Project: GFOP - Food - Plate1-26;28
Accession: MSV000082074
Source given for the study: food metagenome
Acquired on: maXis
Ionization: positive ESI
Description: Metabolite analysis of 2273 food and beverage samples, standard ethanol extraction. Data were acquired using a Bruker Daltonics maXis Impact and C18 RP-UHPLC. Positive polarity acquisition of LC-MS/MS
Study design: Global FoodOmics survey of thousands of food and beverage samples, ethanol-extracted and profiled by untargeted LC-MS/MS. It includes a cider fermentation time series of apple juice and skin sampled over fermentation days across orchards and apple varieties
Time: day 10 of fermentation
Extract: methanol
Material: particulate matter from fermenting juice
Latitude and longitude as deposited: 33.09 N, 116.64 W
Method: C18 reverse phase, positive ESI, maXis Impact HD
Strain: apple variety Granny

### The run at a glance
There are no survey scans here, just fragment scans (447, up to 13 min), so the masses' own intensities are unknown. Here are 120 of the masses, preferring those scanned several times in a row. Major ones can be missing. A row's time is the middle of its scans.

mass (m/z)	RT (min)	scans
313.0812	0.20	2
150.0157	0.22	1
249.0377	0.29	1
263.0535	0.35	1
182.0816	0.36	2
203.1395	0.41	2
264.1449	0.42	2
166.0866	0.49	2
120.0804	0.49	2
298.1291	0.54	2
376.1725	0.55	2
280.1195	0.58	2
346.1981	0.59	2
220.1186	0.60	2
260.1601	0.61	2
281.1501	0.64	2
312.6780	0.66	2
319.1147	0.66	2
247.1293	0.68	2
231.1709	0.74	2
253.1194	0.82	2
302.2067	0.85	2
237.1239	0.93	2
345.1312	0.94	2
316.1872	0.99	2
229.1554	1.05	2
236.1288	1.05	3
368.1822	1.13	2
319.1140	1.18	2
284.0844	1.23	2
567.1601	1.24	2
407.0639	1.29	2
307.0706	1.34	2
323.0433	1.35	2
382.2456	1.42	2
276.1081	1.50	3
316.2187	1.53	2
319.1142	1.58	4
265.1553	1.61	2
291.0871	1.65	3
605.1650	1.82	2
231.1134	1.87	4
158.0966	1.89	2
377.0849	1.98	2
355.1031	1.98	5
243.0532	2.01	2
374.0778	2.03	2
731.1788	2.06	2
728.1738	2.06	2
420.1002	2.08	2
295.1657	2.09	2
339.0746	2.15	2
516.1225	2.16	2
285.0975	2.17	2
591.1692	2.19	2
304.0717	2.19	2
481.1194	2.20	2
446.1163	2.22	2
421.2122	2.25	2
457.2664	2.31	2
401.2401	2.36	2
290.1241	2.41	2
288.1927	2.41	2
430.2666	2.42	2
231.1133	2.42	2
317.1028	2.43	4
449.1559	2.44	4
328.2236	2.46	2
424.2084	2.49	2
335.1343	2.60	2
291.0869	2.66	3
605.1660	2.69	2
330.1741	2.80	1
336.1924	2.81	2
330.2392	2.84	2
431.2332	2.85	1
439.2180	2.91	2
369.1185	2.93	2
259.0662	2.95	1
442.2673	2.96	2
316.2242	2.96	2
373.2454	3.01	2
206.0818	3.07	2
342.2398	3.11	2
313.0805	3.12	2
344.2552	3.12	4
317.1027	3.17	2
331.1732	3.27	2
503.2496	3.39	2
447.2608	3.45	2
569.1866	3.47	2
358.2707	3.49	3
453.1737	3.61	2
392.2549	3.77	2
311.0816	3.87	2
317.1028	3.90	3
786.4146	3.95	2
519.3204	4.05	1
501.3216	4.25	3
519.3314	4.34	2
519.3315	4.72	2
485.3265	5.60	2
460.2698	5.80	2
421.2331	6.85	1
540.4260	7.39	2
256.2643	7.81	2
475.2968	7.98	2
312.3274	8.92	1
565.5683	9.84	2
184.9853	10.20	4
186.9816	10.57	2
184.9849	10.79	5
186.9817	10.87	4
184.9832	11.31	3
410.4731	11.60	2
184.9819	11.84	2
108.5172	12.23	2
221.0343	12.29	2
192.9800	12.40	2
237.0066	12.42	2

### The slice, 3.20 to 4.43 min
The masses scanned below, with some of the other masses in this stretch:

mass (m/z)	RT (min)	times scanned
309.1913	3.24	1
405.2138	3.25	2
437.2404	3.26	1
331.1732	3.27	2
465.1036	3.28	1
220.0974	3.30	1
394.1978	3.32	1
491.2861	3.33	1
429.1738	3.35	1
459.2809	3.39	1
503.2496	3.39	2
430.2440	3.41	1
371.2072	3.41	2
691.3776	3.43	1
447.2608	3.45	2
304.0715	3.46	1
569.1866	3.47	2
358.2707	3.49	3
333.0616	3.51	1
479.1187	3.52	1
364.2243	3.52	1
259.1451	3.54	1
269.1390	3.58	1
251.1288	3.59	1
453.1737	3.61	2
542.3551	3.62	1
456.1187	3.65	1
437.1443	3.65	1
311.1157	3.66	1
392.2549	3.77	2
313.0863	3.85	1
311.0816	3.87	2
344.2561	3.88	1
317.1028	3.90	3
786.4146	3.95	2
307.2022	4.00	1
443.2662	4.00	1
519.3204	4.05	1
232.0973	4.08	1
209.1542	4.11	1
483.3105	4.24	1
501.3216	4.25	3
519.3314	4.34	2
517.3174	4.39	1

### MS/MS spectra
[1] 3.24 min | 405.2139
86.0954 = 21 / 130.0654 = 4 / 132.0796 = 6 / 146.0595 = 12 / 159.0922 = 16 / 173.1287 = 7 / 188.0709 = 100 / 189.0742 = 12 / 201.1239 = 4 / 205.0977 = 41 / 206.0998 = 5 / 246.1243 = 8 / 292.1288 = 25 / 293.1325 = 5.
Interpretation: Tentatively CCC(C)C(N)C(=O)NC(CO)C(=O)NC(Cc1c[nH]c2ccccc12)C(=O)O or a related isomer (C20H28N4O5, [M+H]+). Likely class: Polypeptides.
Assigned peaks:
  m/z 292.1288 C14H18N3O4+
  m/z 246.1243 C13H16N3O2+
  m/z 205.0977 C11H13N2O2+
  m/z 188.0709 C11H10NO2+
  m/z 173.1287 C8H17N2O2+
  m/z 159.0922 C10H11N2+
  m/z 146.0595 C9H8NO+
  m/z 130.0654 C9H8N+
  m/z 86.0954 C5H12N+
Possible structures for C20H28N4O5 [M+H]+ (probability):
  CCC(C)C(N)C(=O)NC(CO)C(=O)NC(Cc1c[nH]c2ccccc12)C(=O)O (7%)
  CC(C)CC(N)C(=O)NC(CO)C(=O)NC(Cc1c[nH]c2ccccc12)C(=O)O (5%)
  other (88%)

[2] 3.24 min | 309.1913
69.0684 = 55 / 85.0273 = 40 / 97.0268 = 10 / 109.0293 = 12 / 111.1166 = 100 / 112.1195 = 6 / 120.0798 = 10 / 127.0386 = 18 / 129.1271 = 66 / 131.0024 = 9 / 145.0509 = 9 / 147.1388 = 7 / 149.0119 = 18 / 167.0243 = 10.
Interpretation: Losses from the precursor: C6H12O6 to 129.1271. By mass alone: 129.1271 C8H17O+, 111.1166 C8H15+. No confident formula. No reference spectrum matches.

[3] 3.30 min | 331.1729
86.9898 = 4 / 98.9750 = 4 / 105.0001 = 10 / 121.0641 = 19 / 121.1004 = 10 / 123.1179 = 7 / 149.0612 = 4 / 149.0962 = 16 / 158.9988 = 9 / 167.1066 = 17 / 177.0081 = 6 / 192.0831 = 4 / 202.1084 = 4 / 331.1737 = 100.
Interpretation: By mass alone: 149.0962 C10H13O+. No confident formula. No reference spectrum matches.

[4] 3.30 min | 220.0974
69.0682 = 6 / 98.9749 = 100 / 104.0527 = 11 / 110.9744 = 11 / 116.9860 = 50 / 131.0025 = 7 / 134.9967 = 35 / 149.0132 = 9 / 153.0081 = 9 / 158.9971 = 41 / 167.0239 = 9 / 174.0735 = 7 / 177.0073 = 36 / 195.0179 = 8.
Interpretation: Reads as calcium adduct ion (CaC6H18N3O3+).

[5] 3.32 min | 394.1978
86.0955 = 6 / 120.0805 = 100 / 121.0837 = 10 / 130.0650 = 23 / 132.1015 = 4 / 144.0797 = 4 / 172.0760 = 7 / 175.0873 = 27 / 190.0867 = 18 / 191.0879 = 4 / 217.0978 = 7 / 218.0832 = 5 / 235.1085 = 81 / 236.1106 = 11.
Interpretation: Ion C19H28N3O6+, likely [M+H]+ of C19H27N3O6; structure open. Likely class: Polypeptides.
Assigned peaks:
  m/z 235.1085 C12H15N2O3+
  m/z 217.0978 C12H13N2O2+
  m/z 190.0867 C11H12NO2+
  m/z 175.0873 C10H11N2O+
  m/z 172.0760 C11H10NO+
  m/z 132.1015 C6H14NO2+
  m/z 130.0650 C9H8N+
  m/z 120.0805 C8H10N+
  m/z 86.0955 C5H12N+

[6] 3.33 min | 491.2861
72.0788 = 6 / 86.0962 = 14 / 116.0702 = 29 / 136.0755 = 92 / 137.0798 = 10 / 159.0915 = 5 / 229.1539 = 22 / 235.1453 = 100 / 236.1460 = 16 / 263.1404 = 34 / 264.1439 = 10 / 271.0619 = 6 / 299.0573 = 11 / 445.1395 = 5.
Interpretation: By mass alone: 159.0915 C10H11N2+, 136.0755 C8H10NO+, 116.0702 C5H10NO2+, 86.0962 C5H12N+. Commonly read as 136.0755 (tyrosine immonium), though other structures fit. No confident formula. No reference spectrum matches.

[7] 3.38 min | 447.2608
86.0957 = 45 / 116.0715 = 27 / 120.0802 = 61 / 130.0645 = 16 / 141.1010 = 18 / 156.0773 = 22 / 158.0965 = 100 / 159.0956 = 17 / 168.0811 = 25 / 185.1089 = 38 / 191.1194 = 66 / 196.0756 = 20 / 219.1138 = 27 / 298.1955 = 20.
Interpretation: By mass alone: 168.0811 C12H10N+, 158.0965 C11H12N+, 130.0645 C9H8N+, 120.0802 C8H10N+. Commonly read as 130.0645 (indole methylene), 120.0802 (phenylalanine immonium), though other structures fit. No confident formula. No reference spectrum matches.

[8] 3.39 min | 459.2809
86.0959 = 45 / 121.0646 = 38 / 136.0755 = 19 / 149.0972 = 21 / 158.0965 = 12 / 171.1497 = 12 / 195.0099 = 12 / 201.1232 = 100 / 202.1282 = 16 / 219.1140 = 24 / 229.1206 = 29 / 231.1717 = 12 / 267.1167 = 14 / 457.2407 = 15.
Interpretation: By mass alone: 171.1497 C9H19N2O+, 158.0965 C11H12N+, 136.0755 C8H10NO+, 121.0646 C8H9O+, 86.0959 C5H12N+. Commonly read as 136.0755 (tyrosine immonium), 86.0959 (leucine or isoleucine immonium), though other structures fit. No confident formula. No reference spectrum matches.

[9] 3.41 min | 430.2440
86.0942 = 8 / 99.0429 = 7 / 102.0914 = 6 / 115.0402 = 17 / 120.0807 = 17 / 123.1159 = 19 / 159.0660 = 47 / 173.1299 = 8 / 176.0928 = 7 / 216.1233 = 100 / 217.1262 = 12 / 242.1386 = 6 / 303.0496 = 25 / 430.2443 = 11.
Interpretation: [M+H]+ of C21H35NO8, probably COC(=O)CCC(=O)OCCN1C(C)(C)CC(OC(=O)CCC(=O)OC)CC1(C)C. This scan alone may not settle the call.
Assigned peaks:
  m/z 430.2443 precursor
  m/z 242.1386 C12H20NO4+
  m/z 216.1233 C10H18NO4+
  m/z 159.0660 C7H11O4+ (*CCOC(=O)CCC(=O)OC)
  m/z 123.1159 C9H15+
  m/z 120.0807 C8H10N+
  m/z 102.0914 C5H12NO+
Possible structures for C21H35NO8 [M+H]+ (probability):
  COC(=O)CCC(=O)OCCN1C(C)(C)CC(OC(=O)CCC(=O)OC)CC1(C)C (73%)
  other (27%)

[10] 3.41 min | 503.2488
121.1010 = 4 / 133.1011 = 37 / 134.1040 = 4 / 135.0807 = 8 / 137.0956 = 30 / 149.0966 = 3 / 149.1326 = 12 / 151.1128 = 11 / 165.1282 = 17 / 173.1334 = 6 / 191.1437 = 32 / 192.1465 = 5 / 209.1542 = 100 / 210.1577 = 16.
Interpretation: Tentatively CC1=C(C=CC(C)OC2OC(COC3OCC(O)C(O)C3O)C(O)C(O)C2O)C(C)(C)CC(=O)C1 or a related isomer (C24H38O11, [M+H]+). Likely class: Fatty Acyls.
Assigned peaks:
  m/z 209.1542 C13H21O2+
  m/z 191.1437 C13H19O+
  m/z 173.1334 C13H17+
  m/z 165.1282 C11H17O+
  m/z 149.1326 C11H17+
  m/z 137.0956 C9H13O+
  m/z 135.0807 C9H11O+
  m/z 133.1011 C10H13+
Possible structures for C24H38O11 [M+H]+ (probability):
  CC1=C(C=CC(C)OC2OC(COC3OCC(O)C(O)C3O)C(O)C(O)C2O)C(C)(C)CC(=O)C1 (25%)
  CC1=CC(=O)CC(C)(C)C1C=CC(C)OC1OC(COC2OC(CO)C(O)C2O)C(O)C(O)C1O (7%)
  CC1=C(C=CC(C)OC2OC(CO)C(O)C(O)C2OC2OCC(O)(CO)C2O)C(C)(C)CC(=O)C1 (5%)
  3-Oxo-alpha-ionol 9-[apiosyl-(1->6)-glucoside], CC1=CC(=O)CC(C)(C)C1C=CC(C)OC1OC(COC2OCC(O)(CO)C2O)C(O)C(O)C1O (3%)
  other (60%)

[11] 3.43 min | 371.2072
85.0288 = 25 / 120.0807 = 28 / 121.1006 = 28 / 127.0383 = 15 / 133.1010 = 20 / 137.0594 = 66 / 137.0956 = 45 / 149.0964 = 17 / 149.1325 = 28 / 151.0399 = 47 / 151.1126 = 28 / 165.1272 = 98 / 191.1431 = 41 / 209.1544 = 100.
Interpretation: Losses from the precursor: C6H10O5 to 209.1544, C6H12O6 to 191.1431. By mass alone: 165.1272 C11H17O+, 149.1325 C11H17+, 149.0964 C10H13O+, 133.1010 C10H13+, 121.1006 C9H13+, 120.0807 C8H10N+, 85.0288 C4H5O2+. Commonly read as 120.0807 (phenylalanine immonium), though other structures fit. No confident formula. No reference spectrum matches.

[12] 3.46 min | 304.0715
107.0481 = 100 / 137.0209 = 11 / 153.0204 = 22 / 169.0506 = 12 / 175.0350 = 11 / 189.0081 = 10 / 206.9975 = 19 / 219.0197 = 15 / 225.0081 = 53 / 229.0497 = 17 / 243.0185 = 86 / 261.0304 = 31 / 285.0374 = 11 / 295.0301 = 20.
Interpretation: Reads as calcium adduct ion (CaC10H18NO7+).

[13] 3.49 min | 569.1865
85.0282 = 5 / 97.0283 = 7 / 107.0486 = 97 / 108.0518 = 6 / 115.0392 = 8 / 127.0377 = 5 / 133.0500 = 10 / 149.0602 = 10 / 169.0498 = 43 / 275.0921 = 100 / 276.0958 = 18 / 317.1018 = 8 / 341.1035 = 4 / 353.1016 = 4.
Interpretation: Ion C26H33O14+, likely [M+H]+ of C26H32O14; structure open. Likely class: Flavonoids.
Assigned peaks:
  m/z 317.1018 C17H17O6+
  m/z 275.0921 C15H15O5+
  m/z 169.0498 C8H9O4+
  m/z 149.0602 C9H9O2+
  m/z 133.0500 C5H9O4+
  m/z 115.0392 C5H7O3+
  m/z 107.0486 C7H7O+
  m/z 97.0283 C5H5O2+
  m/z 85.0282 C4H5O2+

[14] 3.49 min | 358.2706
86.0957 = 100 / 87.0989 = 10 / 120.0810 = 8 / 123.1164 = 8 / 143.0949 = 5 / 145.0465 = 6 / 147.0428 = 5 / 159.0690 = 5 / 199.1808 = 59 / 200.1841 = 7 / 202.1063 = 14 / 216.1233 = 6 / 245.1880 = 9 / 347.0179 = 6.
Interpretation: Ion C18H36N3O4+, likely [M+H]+ of C18H35N3O4; structure open.
Assigned peaks:
  m/z 216.1233 C10H18NO4+
  m/z 199.1808 C11H23N2O+
  m/z 123.1164 C9H15+
  m/z 120.0810 C8H10N+
  m/z 86.0957 C5H12N+
Possible structures for C18H35N3O4 [M+H]+ (probability):
  Leu-leu-leu, CC(C)CC(N)C(=O)NC(CC(C)C)C(=O)NC(CC(C)C)C(=O)O (15%)
  Ile-Ile-Ile, CCC(C)C(N)C(=O)NC(C(=O)NC(C(=O)O)C(C)CC)C(C)CC (4%)
  other (81%)

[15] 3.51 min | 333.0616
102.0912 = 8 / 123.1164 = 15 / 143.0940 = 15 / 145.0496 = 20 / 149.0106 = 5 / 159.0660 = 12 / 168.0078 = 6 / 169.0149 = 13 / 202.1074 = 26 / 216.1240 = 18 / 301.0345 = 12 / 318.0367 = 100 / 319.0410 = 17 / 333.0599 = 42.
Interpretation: Ion C16H13O8+, likely [M+H]+ of C16H12O8; structure open.

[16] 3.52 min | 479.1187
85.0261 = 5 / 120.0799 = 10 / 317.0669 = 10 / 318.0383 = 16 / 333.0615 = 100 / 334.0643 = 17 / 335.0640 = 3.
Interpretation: No confident formula. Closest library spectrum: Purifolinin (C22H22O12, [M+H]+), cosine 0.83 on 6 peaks; too weak to name it.

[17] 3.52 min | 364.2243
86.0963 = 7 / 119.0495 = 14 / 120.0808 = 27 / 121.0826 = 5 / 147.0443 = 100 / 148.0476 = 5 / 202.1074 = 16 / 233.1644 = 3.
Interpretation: Ion C19H30N3O4+, likely [M+H]+ of C19H29N3O4; structure open.
Assigned peaks:
  m/z 202.1074 C9H16NO4+
  m/z 147.0443 C9H7O2+
  m/z 120.0808 C8H10N+
  m/z 119.0495 C8H7O+
  m/z 86.0963 C5H12N+

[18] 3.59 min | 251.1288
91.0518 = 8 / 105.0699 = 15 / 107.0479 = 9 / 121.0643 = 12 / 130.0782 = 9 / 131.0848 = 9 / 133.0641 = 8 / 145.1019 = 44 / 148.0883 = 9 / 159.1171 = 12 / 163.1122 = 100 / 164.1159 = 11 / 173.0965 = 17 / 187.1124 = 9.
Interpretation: Ion C14H19O4+, likely [M+H]+ of C14H18O4; structure open.
Assigned peaks:
  m/z 187.1124 C13H15O+ loss of CH2O2 + H2O
  m/z 173.0965 C12H13O+ loss of C2H6O3
  m/z 163.1122 C11H15O+ loss of C3H4O3
  m/z 159.1171 C12H15+ loss of C2H4O4
  m/z 145.1019 C11H13+
  m/z 133.0641 C9H9O+
  m/z 131.0848 C10H11+
  m/z 121.0643 C8H9O+
  m/z 105.0699 C8H9+

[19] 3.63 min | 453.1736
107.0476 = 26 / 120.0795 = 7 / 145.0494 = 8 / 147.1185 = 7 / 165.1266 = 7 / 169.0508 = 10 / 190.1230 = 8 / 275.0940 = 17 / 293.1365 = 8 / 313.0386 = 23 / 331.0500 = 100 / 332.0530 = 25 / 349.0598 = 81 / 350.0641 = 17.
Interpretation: The ion is C20H30NaO10+. This scan alone may not settle the call. Some main peaks are unassigned, so the spectrum may be mixed.

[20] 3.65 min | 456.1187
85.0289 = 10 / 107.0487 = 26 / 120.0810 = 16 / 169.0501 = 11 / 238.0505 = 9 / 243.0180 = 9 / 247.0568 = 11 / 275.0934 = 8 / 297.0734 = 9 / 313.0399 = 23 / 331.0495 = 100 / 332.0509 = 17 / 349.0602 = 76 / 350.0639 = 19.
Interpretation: By mass alone: 120.0810 C8H10N+, 85.0289 C4H5O2+. Commonly read as 120.0810 (phenylalanine immonium), though other structures fit. No confident formula. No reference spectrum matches.

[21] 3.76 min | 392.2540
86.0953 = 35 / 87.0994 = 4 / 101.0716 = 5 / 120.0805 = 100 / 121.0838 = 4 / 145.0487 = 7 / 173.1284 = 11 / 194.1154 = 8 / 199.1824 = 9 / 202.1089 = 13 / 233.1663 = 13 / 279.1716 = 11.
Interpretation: Tentatively Phe-Leu-Ile, CCC(C)C(NC(=O)C(CC(C)C)NC(=O)C(N)Cc1ccccc1)C(=O)O or a related isomer (C21H33N3O4, [M+H]+). Likely class: Polypeptides.
Assigned peaks:
  m/z 173.1284 C8H17N2O2+
  m/z 145.0487 C6H9O4+
  m/z 120.0805 C8H10N+
  m/z 101.0716 C4H9N2O+

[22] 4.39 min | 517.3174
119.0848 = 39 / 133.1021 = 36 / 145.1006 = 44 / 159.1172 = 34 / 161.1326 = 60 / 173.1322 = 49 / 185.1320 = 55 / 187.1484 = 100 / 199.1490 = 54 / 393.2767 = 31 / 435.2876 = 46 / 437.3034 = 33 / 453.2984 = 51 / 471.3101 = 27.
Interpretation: Ion C30H45O7+, likely [M+H]+ of C30H44O7; structure open.
Assigned peaks:
  m/z 471.3101 C29H43O5+ loss of CH2O2
  m/z 453.2984 C29H41O4+ loss of CH2O2 + H2O
  m/z 437.3034 C29H41O3+ loss of CH4O4
  m/z 435.2876 C29H39O3+
  m/z 199.1490 C15H19+
  m/z 187.1484 C14H19+
  m/z 185.1320 C14H17+
  m/z 173.1322 C13H17+
  m/z 161.1326 C12H17+
  m/z 159.1172 C12H15+
  m/z 145.1006 C11H13+
  m/z 133.1021 C10H13+
  m/z 119.0848 C9H11+

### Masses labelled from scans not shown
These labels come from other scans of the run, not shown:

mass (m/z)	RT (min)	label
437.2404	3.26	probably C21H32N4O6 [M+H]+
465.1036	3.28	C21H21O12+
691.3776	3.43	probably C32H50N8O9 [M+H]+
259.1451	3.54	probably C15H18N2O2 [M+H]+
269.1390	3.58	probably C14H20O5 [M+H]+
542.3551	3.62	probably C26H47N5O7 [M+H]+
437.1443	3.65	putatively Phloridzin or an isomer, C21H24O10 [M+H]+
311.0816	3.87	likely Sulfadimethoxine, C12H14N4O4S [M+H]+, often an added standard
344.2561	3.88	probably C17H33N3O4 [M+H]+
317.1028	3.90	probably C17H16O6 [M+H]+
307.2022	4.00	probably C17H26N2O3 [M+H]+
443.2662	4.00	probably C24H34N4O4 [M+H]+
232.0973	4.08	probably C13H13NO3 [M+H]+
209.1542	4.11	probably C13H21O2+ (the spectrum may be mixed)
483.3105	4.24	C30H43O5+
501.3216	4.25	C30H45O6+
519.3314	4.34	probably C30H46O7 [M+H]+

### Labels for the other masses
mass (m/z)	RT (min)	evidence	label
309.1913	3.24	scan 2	unassigned
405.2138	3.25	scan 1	tentatively CCC(C)C(N)C(=O)NC(CO)C(=O)NC(Cc1c[nH]c2ccccc12)C(=O)O or an isomer, C20H28N4O5 [M+H]+
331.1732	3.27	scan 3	unassigned
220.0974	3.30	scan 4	probably a calcium adduct ion
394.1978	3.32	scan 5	probably C19H27N3O6 [M+H]+
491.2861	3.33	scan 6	unassigned
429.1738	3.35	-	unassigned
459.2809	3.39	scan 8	unassigned
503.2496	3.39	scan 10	tentatively CC1=C(C=CC(C)OC2OC(COC3OCC(O)C(O)C3O)C(O)C(O)C2O)C(C)(C)CC(=O)C1 or an isomer, C24H38O11 [M+H]+
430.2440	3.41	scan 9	likely COC(=O)CCC(=O)OCCN1C(C)(C)CC(OC(=O)CCC(=O)OC)CC1(C)C, C21H35NO8 [M+H]+, usually a lab contaminant
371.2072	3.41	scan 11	unassigned
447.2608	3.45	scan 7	unassigned
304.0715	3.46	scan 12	probably a calcium adduct ion
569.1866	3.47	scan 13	probably C26H32O14 [M+H]+
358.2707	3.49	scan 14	probably C18H35N3O4 [M+H]+
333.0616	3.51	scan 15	probably C16H12O8 [M+H]+
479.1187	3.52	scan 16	unassigned
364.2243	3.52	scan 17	probably C19H29N3O4 [M+H]+
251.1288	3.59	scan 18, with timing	probably [M+H-H2O]+ of the molecule that gives 269.1390 (C14H20O5)
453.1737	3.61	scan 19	probably C20H30NaO10+ (the spectrum may be mixed)
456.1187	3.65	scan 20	unassigned
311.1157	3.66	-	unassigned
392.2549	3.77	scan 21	tentatively Phe-Leu-Ile or an isomer, C21H33N3O4 [M+H]+
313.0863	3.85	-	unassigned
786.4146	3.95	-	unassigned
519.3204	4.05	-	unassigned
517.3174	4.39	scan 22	probably C30H44O7 [M+H]+

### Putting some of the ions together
- At 3.58 min, 2 masses probably come from one molecule, C14H20O5: 269.1390 [M+H]+ and 251.1288 [M+H-H2O]+.